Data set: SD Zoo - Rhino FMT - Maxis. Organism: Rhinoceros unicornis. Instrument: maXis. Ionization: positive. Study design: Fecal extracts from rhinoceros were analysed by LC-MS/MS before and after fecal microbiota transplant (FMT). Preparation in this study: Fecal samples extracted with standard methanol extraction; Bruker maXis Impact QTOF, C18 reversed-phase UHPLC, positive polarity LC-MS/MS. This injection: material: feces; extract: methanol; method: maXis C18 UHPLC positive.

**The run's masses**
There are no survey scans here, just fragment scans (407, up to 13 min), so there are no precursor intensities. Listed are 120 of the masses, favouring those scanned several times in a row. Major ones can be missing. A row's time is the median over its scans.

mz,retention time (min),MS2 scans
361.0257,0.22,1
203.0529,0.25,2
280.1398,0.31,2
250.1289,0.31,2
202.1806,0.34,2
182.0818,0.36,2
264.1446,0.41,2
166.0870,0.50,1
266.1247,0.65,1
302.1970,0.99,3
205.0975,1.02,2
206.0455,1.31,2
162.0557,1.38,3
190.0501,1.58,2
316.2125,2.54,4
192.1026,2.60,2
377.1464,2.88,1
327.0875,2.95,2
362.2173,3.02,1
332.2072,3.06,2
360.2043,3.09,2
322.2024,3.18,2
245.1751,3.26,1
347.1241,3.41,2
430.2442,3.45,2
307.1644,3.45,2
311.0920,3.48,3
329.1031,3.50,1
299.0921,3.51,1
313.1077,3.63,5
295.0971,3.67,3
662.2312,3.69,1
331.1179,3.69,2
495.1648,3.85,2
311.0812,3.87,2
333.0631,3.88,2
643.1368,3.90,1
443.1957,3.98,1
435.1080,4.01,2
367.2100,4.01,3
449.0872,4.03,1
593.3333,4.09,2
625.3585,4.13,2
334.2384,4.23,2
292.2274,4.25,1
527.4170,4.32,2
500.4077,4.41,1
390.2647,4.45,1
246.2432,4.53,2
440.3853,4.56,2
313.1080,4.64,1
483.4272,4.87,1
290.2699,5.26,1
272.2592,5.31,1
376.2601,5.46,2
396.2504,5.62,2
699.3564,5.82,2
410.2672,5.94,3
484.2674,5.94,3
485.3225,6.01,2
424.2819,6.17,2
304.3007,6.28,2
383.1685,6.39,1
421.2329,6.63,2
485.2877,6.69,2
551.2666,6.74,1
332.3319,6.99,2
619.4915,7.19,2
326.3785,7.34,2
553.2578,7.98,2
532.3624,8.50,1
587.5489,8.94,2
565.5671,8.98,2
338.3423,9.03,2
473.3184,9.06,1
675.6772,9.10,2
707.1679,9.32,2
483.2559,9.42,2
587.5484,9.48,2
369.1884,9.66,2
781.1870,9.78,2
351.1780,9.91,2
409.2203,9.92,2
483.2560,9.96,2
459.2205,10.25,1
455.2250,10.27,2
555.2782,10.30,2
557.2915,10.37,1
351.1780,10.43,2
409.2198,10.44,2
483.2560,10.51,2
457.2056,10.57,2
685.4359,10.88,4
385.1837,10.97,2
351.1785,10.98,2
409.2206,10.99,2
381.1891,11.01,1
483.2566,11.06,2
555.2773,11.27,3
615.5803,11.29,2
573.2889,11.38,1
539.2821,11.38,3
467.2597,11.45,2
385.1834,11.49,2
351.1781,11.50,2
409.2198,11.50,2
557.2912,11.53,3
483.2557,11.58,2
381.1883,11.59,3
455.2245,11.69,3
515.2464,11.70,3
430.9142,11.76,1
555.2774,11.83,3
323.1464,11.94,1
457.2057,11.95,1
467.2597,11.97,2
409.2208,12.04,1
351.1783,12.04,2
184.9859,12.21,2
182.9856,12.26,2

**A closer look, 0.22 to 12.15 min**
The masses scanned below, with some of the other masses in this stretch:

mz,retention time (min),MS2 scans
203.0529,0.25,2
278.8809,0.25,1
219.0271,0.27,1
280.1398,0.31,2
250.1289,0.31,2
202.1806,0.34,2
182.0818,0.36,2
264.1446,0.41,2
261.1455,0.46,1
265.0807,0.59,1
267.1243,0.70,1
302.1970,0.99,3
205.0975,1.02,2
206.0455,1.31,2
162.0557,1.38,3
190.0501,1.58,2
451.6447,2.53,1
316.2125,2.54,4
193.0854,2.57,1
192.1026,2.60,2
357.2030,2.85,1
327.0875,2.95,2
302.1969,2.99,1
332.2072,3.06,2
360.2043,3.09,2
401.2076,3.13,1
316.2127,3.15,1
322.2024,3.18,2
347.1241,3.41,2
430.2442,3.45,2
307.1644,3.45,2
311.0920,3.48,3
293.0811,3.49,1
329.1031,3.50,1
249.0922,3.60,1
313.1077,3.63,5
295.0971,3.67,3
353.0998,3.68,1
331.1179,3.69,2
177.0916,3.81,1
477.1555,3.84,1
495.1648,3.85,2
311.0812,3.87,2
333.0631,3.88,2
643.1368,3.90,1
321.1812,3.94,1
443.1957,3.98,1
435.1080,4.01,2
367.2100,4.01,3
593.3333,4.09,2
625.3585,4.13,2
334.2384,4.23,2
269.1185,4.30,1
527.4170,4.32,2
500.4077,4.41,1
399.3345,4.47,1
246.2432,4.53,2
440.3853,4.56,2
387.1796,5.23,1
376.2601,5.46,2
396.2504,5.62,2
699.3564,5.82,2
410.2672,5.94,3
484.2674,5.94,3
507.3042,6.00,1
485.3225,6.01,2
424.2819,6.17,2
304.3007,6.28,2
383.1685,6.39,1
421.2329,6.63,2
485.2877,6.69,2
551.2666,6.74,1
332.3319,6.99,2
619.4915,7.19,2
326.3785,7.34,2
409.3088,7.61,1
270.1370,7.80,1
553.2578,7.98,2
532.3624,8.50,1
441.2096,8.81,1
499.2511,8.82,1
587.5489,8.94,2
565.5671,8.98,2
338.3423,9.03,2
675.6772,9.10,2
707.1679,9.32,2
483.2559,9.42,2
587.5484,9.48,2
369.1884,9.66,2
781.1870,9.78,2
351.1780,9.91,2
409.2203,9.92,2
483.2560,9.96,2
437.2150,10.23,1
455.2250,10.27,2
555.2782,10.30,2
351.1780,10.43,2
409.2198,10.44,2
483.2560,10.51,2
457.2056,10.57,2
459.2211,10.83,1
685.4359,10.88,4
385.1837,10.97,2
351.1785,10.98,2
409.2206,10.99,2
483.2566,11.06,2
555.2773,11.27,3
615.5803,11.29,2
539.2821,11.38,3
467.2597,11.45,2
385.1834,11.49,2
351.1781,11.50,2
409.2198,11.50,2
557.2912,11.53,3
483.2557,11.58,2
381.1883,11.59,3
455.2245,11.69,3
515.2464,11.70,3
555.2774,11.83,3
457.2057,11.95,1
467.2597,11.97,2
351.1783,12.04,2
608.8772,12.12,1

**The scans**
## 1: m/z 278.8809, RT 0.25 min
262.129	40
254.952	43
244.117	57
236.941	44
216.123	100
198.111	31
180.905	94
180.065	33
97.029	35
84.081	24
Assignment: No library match. No formula scored well. Neutral losses: H3PO4 to 180.905.

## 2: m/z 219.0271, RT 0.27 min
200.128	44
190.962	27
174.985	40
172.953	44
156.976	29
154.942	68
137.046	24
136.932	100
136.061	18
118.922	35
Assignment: Likely inorganic or metal-containing ion. This scan alone may not settle the call. Confidence 0.78.

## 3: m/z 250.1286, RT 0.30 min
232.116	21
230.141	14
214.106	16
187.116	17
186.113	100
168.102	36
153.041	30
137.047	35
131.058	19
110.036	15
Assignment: Likely formula C10H19NO6 ([M+H]+, ion C10H20NO6+). This scan alone may not settle the call. Confidence 0.91.
Peak formulas, by exact mass:
153.041: C4H9O6+ (C6H11N lost)
168.102: C9H14NO2+
186.113: C9H16NO3+ (CH2O2 + H2O lost)

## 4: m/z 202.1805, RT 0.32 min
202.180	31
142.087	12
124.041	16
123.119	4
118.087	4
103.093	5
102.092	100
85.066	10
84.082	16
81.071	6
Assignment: Ion formula C11H24NO2+; adduct and structure open. This scan alone may not settle the call. Confidence 0.98.
Structure candidates for C11H23NO2 [M+H]+, most likely first:
4-Hydroxy-1-(2-hydroxyethyl)-2,2,6,6-tetramethylpiperidine, CC1(C)CC(O)CC(C)(C)N1CCO, p=32%
1-(1-hydroxyethyl)-2,2,6,6-tetramethylpiperidin-4-ol, CC(O)N1C(C)(C)CC(O)CC1(C)C, p=3%
none of these, p=65%
Peak formulas, by exact mass:
84.082: C5H10N+ (C6H14O2 lost)
85.066: C5H9O+ (C6H15NO lost)
102.092: C5H12NO+ (C6H12O lost)
202.180: C11H24NO2+ precursor

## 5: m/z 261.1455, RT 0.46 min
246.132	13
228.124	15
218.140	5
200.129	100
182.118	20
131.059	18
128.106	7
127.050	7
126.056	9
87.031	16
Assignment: Ion formula probably C11H21N2O5+. Confidence 0.86.
Peak formulas, by exact mass:
126.056: C6H8NO2+ (C5H13NO3 lost)
127.050: C5H7N2O2+ (C6H14O3 lost)
182.118: C10H16NO2+ (CH5NO3 lost)
200.129: C10H18NO3+ (CH3NO2 lost)
218.140: C10H20NO4+ (HNCO lost)

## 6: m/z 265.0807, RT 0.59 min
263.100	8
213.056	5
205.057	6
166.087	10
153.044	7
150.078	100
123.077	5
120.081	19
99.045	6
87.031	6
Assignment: [M+Na]+ of C10H14N2O5; a weak lead is 5-Methyl-3-deoxyuridine, Cc1cn(C2OC(CO)CC2O)c(=O)[nH]c1=O or something close to it. This ion alone may not settle the call. Confidence 0.54.
Peak formulas, by exact mass:
99.045: C5H7O2+ (C5H7N2NaO3 lost)
120.081: C8H10N+ (C2H4NNaO5 lost)
123.077: C3H11N2O3+ (C7H3NaO2 lost)
166.087: C9H12NO2+ (CH2NNaO3 lost)

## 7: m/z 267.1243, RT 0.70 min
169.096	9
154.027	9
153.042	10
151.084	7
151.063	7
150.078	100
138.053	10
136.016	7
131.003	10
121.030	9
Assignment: Ion formula probably C14H19O5+. The call may need more than this one scan. Some main peaks are unassigned, so the spectrum may be mixed.

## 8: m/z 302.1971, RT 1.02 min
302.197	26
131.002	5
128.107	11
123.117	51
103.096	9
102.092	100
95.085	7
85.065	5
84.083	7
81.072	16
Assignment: Tentatively CC1(C)CC(OC(=O)CCC(=O)O)CC(C)(C)N1CCO (C15H27NO5, [M+H]+). Confidence 0.65.
Structure candidates for C15H27NO5 [M+H]+, most likely first:
CC1(C)CC(OC(=O)CCC(=O)O)CC(C)(C)N1CCO, p=65%
CC1(C)CC(O)CC(C)(C)N1CCOC(=O)CCC(=O)O, p=5%
CCON1C(C)(C)CC(OC(=O)CCC(=O)O)CC1(C)C, p=4%
CC(O)N1C(C)(C)CC(OC(=O)CCC(=O)O)CC1(C)C, p=3%
none of these, p=23%
Peak formulas, by exact mass:
85.065: C5H9O+
95.085: C7H11+
102.092: C5H12NO+
123.117: C9H15+ (C6H13NO5 lost)
128.107: C7H14NO+ (C8H14O4 lost)
302.197: C15H28NO5+ precursor

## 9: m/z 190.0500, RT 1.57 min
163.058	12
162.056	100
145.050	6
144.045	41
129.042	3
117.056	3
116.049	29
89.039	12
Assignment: [M+H]+ of C10H7NO3, probably Kynurenic acid, O=C(O)c1cc(=O)c2ccccc2[nH]1. Confidence 0.71. Likely class: Quinolines and derivatives.
Structure candidates for C10H7NO3 [M+H]+, most likely first:
Kynurenic acid, O=C(O)c1cc(=O)c2ccccc2[nH]1, p=71%
8-hydroxy-2-quinolinecarboxylic acid, O=C(O)c1ccc2cccc(O)c2n1, p=5%
none of these, p=24%
Peak formulas, by exact mass:
89.039: C7H5+ (C3H3NO3 lost)
116.049: C8H6N+ (C2H2O3 lost)
144.045: C9H6NO+ (CH2O2 lost)
162.056: C9H8NO2+ (CO lost)

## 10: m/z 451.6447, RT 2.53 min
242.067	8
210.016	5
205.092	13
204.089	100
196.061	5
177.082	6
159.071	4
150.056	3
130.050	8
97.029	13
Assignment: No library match. No formula scored well. Low-mass fragments fit 130.050 C5H8NO3+, 97.029 C5H5O2+.

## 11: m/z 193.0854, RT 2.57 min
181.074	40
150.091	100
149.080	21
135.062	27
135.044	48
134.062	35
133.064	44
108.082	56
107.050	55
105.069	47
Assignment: Ion formula probably C11H13O3+. The call may need more than this one scan.

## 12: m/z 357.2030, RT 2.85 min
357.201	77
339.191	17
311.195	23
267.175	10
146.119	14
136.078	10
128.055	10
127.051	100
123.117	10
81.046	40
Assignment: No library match. No formula scored well. Low-mass fragments fit 146.119 C7H16NO2+, 123.117 C9H15+, 81.046 C4H5N2+.

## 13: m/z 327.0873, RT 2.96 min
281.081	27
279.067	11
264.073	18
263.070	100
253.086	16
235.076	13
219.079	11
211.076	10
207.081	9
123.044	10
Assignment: Likely formula C18H14O6 ([M+H]+, ion C18H15O6+). Confidence 0.84.
Peak formulas, by exact mass:
207.081: C15H11O+ (C3H4O5 lost)
211.076: C14H11O2+ (C4H4O4 lost)
235.076: C16H11O2+ (C2H4O4 lost)
253.086: C16H13O3+ (C2H2O3 lost)
263.070: C17H11O3+ (CH2O2 + H2O lost)
279.067: C17H11O4+ (CH4O2 lost)
281.081: C17H13O4+ (CH2O2 lost)

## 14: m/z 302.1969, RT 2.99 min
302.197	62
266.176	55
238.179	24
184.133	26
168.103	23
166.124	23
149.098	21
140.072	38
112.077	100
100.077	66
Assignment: Likely formula C15H27NO5 ([M+H]+, ion C15H28NO5+). Confidence 0.79.
Peak formulas, by exact mass:
100.077: C5H10NO+
112.077: C6H10NO+ (C9H18O4 lost)
140.072: C7H10NO2+ (C8H18O3 lost)
149.098: C10H13O+
166.124: C10H16NO+ (C5H12O4 lost)
168.103: C9H14NO2+ (C6H14O3 lost)
266.176: C15H24NO3+ (2 H2O lost)
302.197: C15H28NO5+ precursor

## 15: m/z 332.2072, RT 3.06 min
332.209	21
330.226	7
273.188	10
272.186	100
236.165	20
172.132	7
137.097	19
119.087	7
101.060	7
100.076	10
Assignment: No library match. Tentative formulas, best first: C16H30NO6+ 0.58. Assuming C16H30NO6+: fragments: 272.186 C14H26NO4+, 236.165 C14H22NO2+, 137.097 C9H13O+, 101.060 C5H9O2+, 100.076 C5H10NO+. Neutral losses: C2H4O2 to 272.186.

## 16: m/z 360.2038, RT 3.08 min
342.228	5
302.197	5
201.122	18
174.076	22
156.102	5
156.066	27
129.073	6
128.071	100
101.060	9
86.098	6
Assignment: Likely formula C17H29NO7 ([M+H]+, ion C17H30NO7+). Confidence 0.86.
Peak formulas, by exact mass:
101.060: C5H9O2+
128.071: C6H10NO2+
156.066: C7H10NO3+
156.102: C8H14NO2+
174.076: C7H12NO4+ (C10H18O3 lost)
302.197: C15H28NO5+ (C2H2O2 lost)

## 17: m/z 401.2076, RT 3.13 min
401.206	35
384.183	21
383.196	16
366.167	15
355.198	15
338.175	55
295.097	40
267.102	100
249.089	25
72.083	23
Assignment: Ion formula probably C22H29N2O5+. Confidence 0.59.
Peak formulas, by exact mass:
249.089: C12H13N2O4+ (C10H16O lost)
267.102: C17H15O3+ (C5H14N2O2 lost)
338.175: C21H24NO3+ (CH5NO2 lost)
383.196: C22H27N2O4+ (H2O lost)
384.183: C22H26NO5+ (NH3 lost)

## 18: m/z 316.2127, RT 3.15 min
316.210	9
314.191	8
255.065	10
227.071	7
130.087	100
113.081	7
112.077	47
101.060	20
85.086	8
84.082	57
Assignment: Ion formula probably C16H30NO5+. This scan alone may not settle the call. Confidence 0.72.
Peak formulas, by exact mass:
84.082: C5H10N+
101.060: C5H9O2+
130.087: C6H12NO2+ (C10H18O3 lost)
316.210: C16H30NO5+ precursor

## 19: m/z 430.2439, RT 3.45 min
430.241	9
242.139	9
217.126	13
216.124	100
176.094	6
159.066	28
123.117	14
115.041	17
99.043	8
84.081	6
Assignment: [M+H]+ of C21H35NO8, probably COC(=O)CCC(=O)OCCN1C(C)(C)CC(OC(=O)CCC(=O)OC)CC1(C)C. Confidence 0.77. Likely class: Carboxylic acids and derivatives.
Structure candidates for C21H35NO8 [M+H]+, most likely first:
COC(=O)CCC(=O)OCCN1C(C)(C)CC(OC(=O)CCC(=O)OC)CC1(C)C, p=77%
none of these, p=23%
Peak formulas, by exact mass:
84.081: C5H10N+ tetrahydropyridinium (piperidine type)
123.117: C9H15+
159.066: C7H11O4+ (*CCOC(=O)CCC(=O)OC)
216.124: C10H18NO4+
242.139: C12H20NO4+ (C9H16O4 lost)
430.241: C21H36NO8+ precursor

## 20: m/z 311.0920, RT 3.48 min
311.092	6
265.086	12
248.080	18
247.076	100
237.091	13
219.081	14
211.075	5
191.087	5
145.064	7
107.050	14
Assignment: Likely formula C18H14O5 ([M+H]+, ion C18H15O5+). Confidence 0.88.
Peak formulas, by exact mass:
107.050: C7H7O+
191.087: C15H11+ (C3H4O5 lost)
211.075: C14H11O2+ (C4H4O3 lost)
219.081: C16H11O+ (C2H4O4 lost)
237.091: C16H13O2+ (C2H2O3 lost)
247.076: C17H11O2+ (CH2O2 + H2O lost)
265.086: C17H13O3+ (CH2O2 lost)
311.092: C18H15O5+ precursor

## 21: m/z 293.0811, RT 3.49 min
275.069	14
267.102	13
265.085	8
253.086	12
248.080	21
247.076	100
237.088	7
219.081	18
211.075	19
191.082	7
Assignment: Elutes with scan 20, and together they fit one molecule, C18H14O5, as [M+H]+ there and [M+H-H2O]+ here. The ion is then C18H13O4+.
Peak formulas, by exact mass:
211.075: C14H11O2+ (C4H2O2 lost)
219.081: C16H11O+ (C2H2O3 lost)
247.076: C17H11O2+ (CH2O2 lost)

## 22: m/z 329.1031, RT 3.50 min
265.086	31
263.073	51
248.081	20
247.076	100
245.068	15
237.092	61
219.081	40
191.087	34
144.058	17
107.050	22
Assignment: Likely formula C18H16O6 ([M+H]+, ion C18H17O6+). Confidence 0.90.
Peak formulas, by exact mass:
107.050: C7H7O+
144.058: C10H8O+•
191.087: C15H11+ (C3H6O6 lost)
219.081: C16H11O+ (C2H6O5 lost)
237.092: C16H13O2+ (C2H4O4 lost)
247.076: C17H11O2+
265.086: C17H13O3+ (CH2O2 + H2O lost)

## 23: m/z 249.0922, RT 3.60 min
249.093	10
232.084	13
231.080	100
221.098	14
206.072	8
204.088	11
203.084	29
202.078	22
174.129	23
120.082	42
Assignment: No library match. No formula scored well. Neutral losses: CO to 221.098. Low-mass fragments fit 174.129 C12H16N+, 120.082 C8H10N+. Possible markers: 120.082 (phenylalanine immonium).

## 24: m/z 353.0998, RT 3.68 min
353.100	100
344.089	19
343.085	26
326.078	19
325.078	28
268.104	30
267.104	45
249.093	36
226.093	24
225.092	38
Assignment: Ion formula probably C18H18NaO6+. This scan alone may not settle the call.

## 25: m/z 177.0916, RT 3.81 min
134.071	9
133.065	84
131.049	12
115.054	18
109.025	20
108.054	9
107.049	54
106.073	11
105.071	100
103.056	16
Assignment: Ion formula probably C11H13O2+. The call may need more than this one scan. Confidence 0.67.
Peak formulas, by exact mass:
105.071: C8H9+ (C3H4O2 lost)
107.049: C7H7O+ (C4H6O lost)
115.054: C9H7+ (C2H6O2 lost)
131.049: C9H7O+ (C2H6O lost)
133.065: C9H9O+ (C2H4O lost)

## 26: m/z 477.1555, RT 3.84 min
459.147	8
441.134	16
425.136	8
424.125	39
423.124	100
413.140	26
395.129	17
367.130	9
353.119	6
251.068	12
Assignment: Likely formula C27H24O8 ([M+H]+, ion C27H25O8+). Confidence 0.87.
Peak formulas, by exact mass:
353.119: C24H17O3+ (C3H8O5 lost)
395.129: C26H19O4+
413.140: C26H21O5+ (CH2O2 + H2O lost)
423.124: C27H19O5+ (3 H2O lost)
441.134: C27H21O6+ (2 H2O lost)
459.147: C27H23O7+ (H2O lost)

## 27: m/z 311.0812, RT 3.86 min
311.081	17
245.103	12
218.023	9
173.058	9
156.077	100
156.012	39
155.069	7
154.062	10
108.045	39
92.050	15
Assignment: [M+H]+ of C12H14N4O4S, probably Sulfadimethoxine, COc1cc(NS(=O)(=O)c2ccc(N)cc2)nc(OC)n1. Confidence 0.79. Likely class: Benzene and substituted derivatives.
Structure candidates for C12H14N4O4S [M+H]+, most likely first:
Sulfadimethoxine, COc1cc(NS(=O)(=O)c2ccc(N)cc2)nc(OC)n1, p=79%
sulphamoprine, COc1cc(OC)nc(NS(=O)(=O)c2ccc(N)cc2)n1, p=9%
Sulfadoxine, COc1ncnc(NS(=O)(=O)c2ccc(N)cc2)c1OC, p=5%
none of these, p=7%
Peak formulas, by exact mass:
92.050: C6H6N+ (*c1ccc(N)cc1)
108.045: C6H6NO+
154.062: C6H8N3O2+ (*Nc1cc(OC)nc(OC)n1)
156.012: C6H6NO2S+ (*S(=O)(=O)c1ccc(N)cc1)
156.077: C6H10N3O2+ (*Nc1cc(OC)nc(OC)n1)
218.023: C6H8N3O4S+ (*S(=O)(=O)Nc1cc(OC)nc(OC)n1)
245.103: C12H13N4O2+ (H2O2S lost)
311.081: C12H15N4O4S+ precursor

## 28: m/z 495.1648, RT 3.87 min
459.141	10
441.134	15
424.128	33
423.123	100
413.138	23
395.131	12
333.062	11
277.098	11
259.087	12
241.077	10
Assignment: Ion formula probably C27H27O9+. Confidence 0.52.
Peak formulas, by exact mass:
333.062: C16H13O8+ (C11H14O lost)
395.131: C26H19O4+
413.138: C26H21O5+
423.123: C27H19O5+
441.134: C27H21O6+ (3 H2O lost)

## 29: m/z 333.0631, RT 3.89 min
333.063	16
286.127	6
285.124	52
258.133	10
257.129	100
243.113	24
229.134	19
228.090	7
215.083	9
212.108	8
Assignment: Elutes with scan 27, and the two masses fit one molecule, C12H14N4O4S, as [M+H]+ there and [M+Na]+ here. So this ion is probably C12H14N4NaO4S+.

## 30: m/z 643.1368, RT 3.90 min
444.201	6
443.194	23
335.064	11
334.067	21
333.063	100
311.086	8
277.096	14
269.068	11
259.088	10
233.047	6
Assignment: Comes out with scan 27, and the two masses fit one molecule, C12H14N4O4S, as [M+H]+ there and [2M+Na]+ here. That would make the ion C24H28N8NaO8S2+.

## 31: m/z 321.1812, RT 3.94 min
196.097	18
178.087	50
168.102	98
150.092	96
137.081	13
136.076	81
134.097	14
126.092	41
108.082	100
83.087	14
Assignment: Likely formula C17H24N2O4 ([M+H]+, ion C17H25N2O4+). Confidence 0.89.
Peak formulas, by exact mass:
83.087: C6H11+
108.082: C7H10N+
126.092: C7H12NO+ (C10H13NO3 lost)
134.097: C9H12N+ (C8H13NO4 lost)
136.076: C8H10NO+ (C9H15NO3 lost)
150.092: C9H12NO+ (C8H13NO3 lost)
168.102: C9H14NO2+ (C8H11NO2 lost)
178.087: C10H12NO2+ (C7H13NO2 lost)
196.097: C10H14NO3+ (C7H11NO lost)

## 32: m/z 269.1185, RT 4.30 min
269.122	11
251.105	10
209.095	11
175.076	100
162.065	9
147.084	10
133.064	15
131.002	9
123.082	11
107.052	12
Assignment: Ion formula probably C17H17O3+. This scan alone may not settle the call. Confidence 0.66.
Peak formulas, by exact mass:
175.076: C11H11O2+ (C6H6O lost)

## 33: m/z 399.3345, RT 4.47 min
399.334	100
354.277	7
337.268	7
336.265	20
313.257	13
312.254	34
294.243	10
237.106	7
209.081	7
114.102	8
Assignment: Likely formula C21H42N4O3 ([M+H]+, ion C21H43N4O3+). Confidence 0.74.
Peak formulas, by exact mass:
312.254: C18H34NO3+ (C3H9N3 lost)
336.265: C19H34N3O2+
354.277: C19H36N3O3+ (C2H7N lost)
399.334: C21H43N4O3+ precursor

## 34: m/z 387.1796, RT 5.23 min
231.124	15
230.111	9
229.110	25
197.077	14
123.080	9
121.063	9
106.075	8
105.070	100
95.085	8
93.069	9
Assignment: Tentatively Cc1ccc(C2OC3COC(c4ccc(C)cc4)OC3C(C(O)CO)O2)cc1 (C22H26O6, [M+H]+). This scan alone may not settle the call. Confidence 0.55.
Structure candidates for C22H26O6 [M+H]+, most likely first:
Cc1ccc(C2OC3COC(c4ccc(C)cc4)OC3C(C(O)CO)O2)cc1, p=55%
Cc1ccccc1C1OC2COC(c3ccccc3C)OC2C(C(O)CO)O1, p=3%
none of these, p=42%
Peak formulas, by exact mass:
95.085: C7H11+
105.070: C8H9+
123.080: C8H11O+
231.124: C11H19O5+ (C11H8O lost)

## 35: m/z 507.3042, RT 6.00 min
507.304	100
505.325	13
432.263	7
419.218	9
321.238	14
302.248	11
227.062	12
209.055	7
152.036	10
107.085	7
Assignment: Likely formula C25H44N2O7 ([M+Na]+, ion C25H44N2NaO7+). Confidence 0.89. Likely class: Carboxylic acids and derivatives. This scan alone may not settle the call.
Structure candidates for C25H44N2O7 [M+Na]+, most likely first:
O=CCCCCCCCCCCCCCCCCC(=O)NC(CCC(=O)NCC(=O)O)C(=O)O, p=35%
none of these, p=65%
Peak formulas, by exact mass:
107.085: C8H11+
152.036: C7H6NO3+
209.055: C9H9N2O4+
419.218: C20H32N2NaO6+ (C5H12O lost)
507.304: C25H44N2NaO7+ precursor

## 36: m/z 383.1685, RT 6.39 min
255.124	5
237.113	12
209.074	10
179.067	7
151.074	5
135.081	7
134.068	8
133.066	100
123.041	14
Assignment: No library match. No formula scored well.

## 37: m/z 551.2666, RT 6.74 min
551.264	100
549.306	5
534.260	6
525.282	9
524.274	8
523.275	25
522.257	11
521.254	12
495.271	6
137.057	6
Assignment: Ion formula probably C33H35N4O4+.

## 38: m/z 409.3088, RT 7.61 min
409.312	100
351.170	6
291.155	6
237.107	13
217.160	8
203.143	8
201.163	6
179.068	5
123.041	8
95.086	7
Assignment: Ion formula C28H41O2+; adduct and structure open. This scan alone may not settle the call.

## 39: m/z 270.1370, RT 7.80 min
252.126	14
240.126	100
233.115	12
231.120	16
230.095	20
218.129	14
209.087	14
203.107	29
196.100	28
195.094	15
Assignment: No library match. Tentative formulas, best first: C12H21N3O2P+ 0.10. Neutral losses: CH2O to 240.126.

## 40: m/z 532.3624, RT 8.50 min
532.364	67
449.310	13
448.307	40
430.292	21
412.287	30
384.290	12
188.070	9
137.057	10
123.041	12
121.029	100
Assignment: Ion formula probably C31H50NO6+. Confidence 0.82.
Peak formulas, by exact mass:
121.029: C7H5O2+
384.290: C25H38NO2+ (C6H12O4 lost)
412.287: C26H38NO3+ (C5H12O3 lost)
448.307: C26H42NO5+ (C5H8O lost)
532.364: C31H50NO6+ precursor

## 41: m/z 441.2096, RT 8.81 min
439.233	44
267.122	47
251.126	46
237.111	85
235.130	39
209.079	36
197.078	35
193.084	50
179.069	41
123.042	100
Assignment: Likely formula C20H34O9 ([M+Na]+, ion C20H34NaO9+). This scan alone may not settle the call. Confidence 0.80.
Peak formulas, by exact mass:
179.069: C8H12NaO3+
193.084: C9H14NaO3+
209.079: C9H14NaO4+
251.126: C12H20NaO4+ (C8H14O5 lost)
267.122: C12H20NaO5+ (C8H14O4 lost)

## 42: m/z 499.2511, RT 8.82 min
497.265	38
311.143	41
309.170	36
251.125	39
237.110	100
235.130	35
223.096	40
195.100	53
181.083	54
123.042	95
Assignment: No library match. No formula scored well.

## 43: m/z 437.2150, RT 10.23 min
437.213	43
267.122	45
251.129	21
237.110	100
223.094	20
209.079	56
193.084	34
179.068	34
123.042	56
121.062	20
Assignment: Ion formula probably C21H34NaO8+. This ion alone may not settle the call. Confidence 0.85.
Peak formulas, by exact mass:
179.068: C8H12NaO3+
193.084: C9H14NaO3+
209.079: C9H14NaO4+
223.094: C10H16NaO4+
251.129: C14H19O4+ (C7H15NaO4 lost)
267.122: C12H20NaO5+ (C9H14O3 lost)

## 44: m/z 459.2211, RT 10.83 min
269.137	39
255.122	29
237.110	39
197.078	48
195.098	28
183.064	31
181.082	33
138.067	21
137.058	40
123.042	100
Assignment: Ion formula probably C20H36NaO10+. This ion alone may not settle the call. Confidence 0.73.
Peak formulas, by exact mass:
137.058: C6H10NaO2+
138.067: C8H10O2+•
183.064: C7H12NaO4+
197.078: C8H14NaO4+
255.122: C11H20NaO5+
269.137: C12H22NaO5+ (C8H14O5 lost)

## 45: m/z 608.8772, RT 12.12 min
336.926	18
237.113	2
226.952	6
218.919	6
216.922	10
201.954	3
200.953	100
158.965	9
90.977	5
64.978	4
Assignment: Likely inorganic or metal-containing ion. Confidence 0.80.

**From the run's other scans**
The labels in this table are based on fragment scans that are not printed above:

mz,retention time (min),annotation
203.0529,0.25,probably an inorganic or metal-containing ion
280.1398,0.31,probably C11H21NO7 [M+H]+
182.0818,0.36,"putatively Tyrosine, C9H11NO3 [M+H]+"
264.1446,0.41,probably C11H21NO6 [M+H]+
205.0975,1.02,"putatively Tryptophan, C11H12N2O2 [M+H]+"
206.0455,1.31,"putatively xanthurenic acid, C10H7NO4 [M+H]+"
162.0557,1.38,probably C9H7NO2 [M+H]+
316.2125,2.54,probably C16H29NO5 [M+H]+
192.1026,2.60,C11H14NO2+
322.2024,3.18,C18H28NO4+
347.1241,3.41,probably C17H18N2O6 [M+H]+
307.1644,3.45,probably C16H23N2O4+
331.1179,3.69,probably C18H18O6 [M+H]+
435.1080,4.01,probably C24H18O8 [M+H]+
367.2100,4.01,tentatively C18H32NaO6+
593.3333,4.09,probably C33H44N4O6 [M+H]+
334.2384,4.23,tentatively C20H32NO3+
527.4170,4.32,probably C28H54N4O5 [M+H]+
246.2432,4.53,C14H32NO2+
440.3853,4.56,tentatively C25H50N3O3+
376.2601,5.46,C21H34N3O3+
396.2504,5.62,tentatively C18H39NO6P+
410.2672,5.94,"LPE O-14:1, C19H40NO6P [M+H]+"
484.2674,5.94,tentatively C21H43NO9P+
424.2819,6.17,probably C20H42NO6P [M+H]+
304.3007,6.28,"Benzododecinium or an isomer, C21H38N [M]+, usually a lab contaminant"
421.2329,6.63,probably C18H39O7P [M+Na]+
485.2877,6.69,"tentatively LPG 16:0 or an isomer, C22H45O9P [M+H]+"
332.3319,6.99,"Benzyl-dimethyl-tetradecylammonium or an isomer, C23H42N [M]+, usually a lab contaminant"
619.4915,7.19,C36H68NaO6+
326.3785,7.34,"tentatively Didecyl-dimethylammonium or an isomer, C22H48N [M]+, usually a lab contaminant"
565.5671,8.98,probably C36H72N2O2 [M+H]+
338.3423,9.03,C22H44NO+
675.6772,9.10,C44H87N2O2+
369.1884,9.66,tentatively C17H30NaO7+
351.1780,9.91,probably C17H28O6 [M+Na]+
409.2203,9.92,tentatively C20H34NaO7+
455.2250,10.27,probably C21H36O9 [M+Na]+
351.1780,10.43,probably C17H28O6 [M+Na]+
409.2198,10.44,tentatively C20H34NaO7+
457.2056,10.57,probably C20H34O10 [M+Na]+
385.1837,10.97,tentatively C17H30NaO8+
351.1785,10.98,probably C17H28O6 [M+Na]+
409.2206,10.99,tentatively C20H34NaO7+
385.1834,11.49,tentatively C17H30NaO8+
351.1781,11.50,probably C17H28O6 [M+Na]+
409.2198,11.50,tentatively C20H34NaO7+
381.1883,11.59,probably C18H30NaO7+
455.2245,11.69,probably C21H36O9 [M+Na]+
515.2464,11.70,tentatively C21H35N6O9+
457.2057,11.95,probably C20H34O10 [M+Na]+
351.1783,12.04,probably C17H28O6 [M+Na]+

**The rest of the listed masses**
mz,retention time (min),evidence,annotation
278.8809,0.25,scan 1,unknown
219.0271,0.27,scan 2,probably an inorganic or metal-containing ion
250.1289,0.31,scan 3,probably C10H19NO6 [M+H]+
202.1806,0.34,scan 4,probably C11H24NO2+
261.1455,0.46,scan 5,tentatively C11H21N2O5+
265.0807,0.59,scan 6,"tentatively 5-Methyl-3-deoxyuridine or an isomer, C10H14N2O5 [M+Na]+"
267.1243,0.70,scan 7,tentatively C14H19O5+ (the spectrum may be mixed)
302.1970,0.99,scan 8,"tentatively CC1(C)CC(OC(=O)CCC(=O)O)CC(C)(C)N1CCO, C15H27NO5 [M+H]+, usually a lab contaminant"
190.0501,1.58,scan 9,"likely Kynurenic acid, C10H7NO3 [M+H]+"
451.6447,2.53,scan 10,unknown
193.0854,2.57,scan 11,tentatively C11H13O3+
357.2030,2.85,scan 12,unknown
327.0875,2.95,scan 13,probably C18H14O6 [M+H]+
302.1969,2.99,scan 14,probably C15H27NO5 [M+H]+
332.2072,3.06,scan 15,unknown
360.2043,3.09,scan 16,probably C17H29NO7 [M+H]+
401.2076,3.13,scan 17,tentatively C22H29N2O5+
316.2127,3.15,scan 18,tentatively C16H30NO5+
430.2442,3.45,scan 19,"likely COC(=O)CCC(=O)OCCN1C(C)(C)CC(OC(=O)CCC(=O)OC)CC1(C)C, C21H35NO8 [M+H]+, usually a lab contaminant"
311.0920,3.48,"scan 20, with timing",probably [M+H-H2O]+ of the molecule that gives 329.1031 (C18H16O6)
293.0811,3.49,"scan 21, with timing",probably [M+H-2H2O]+ of the molecule that gives 329.1031 (C18H16O6)
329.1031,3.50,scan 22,probably C18H16O6 [M+H]+
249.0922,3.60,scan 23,unknown
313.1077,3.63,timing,probably [M+H-H2O]+ of the molecule that gives 331.1179 (C18H18O6)
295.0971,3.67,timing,probably [M+H-2H2O]+ of the molecule that gives 331.1179 (C18H18O6)
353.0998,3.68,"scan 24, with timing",probably [M+Na]+ of the molecule that gives 331.1179 (C18H18O6)
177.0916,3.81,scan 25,tentatively C11H13O2+
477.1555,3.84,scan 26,probably C27H24O8 [M+H]+
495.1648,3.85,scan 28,tentatively C27H27O9+
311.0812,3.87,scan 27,"likely Sulfadimethoxine, C12H14N4O4S [M+H]+, often an added standard"
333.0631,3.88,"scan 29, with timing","probably [M+Na]+ of the molecule that gives 311.0812 (likely Sulfadimethoxine), often an added standard"
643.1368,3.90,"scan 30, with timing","probably [2M+Na]+ of the molecule that gives 311.0812 (likely Sulfadimethoxine), often an added standard"
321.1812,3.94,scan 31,probably C17H24N2O4 [M+H]+
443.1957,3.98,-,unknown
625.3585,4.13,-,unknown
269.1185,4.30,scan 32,tentatively C17H17O3+
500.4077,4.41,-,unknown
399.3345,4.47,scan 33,probably C21H42N4O3 [M+H]+
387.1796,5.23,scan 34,"tentatively Cc1ccc(C2OC3COC(c4ccc(C)cc4)OC3C(C(O)CO)O2)cc1, C22H26O6 [M+H]+"
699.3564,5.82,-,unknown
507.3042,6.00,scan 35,probably C25H44N2O7 [M+Na]+
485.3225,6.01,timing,probably [M+H]+ of the molecule that gives 507.3042 (C25H44N2O7)
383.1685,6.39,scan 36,unknown
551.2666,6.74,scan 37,tentatively C33H35N4O4+
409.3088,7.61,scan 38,probably C28H41O2+
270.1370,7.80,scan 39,unknown
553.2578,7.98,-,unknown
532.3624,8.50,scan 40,tentatively C31H50NO6+
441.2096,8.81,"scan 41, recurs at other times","probably C20H34O9 [M+Na]+ (perhaps background, or a peak's tail)"
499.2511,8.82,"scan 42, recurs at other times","unknown (perhaps background, or a peak's tail)"
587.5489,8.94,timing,probably [M+Na]+ of the molecule that gives 565.5671 (C36H72N2O2)
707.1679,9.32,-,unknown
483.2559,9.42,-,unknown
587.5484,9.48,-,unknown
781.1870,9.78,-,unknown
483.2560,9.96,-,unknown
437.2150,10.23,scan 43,tentatively C21H34NaO8+
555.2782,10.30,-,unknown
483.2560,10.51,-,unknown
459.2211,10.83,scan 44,tentatively C20H36NaO10+
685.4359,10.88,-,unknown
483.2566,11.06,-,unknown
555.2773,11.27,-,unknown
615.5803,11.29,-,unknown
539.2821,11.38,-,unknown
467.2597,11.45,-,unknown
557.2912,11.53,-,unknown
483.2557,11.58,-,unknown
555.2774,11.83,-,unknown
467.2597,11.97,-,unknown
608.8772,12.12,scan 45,probably an inorganic or metal-containing ion

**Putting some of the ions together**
- At 3.50 min, 3 masses probably come from one molecule, C18H16O6: 329.1031 [M+H]+, 311.0920 [M+H-H2O]+ and 293.0811 [M+H-2H2O]+.
- At 3.69 min, 4 masses probably come from one molecule, C18H18O6: 331.1179 [M+H]+, 353.0998 [M+Na]+, 313.1077 [M+H-H2O]+ and 295.0971 [M+H-2H2O]+.
- At 3.87 min, 3 masses probably come from one molecule, likely Sulfadimethoxine (C12H14N4O4S), often an added standard: 311.0812 [M+H]+, 333.0631 [M+Na]+ and 643.1368 [2M+Na]+.
- At 6.00 min, 2 masses probably come from one molecule, C25H44N2O7: 507.3042 [M+Na]+ and 485.3225 [M+H]+.
- At 8.98 min, 2 masses probably come from one molecule, C36H72N2O2: 565.5671 [M+H]+ and 587.5489 [M+Na]+.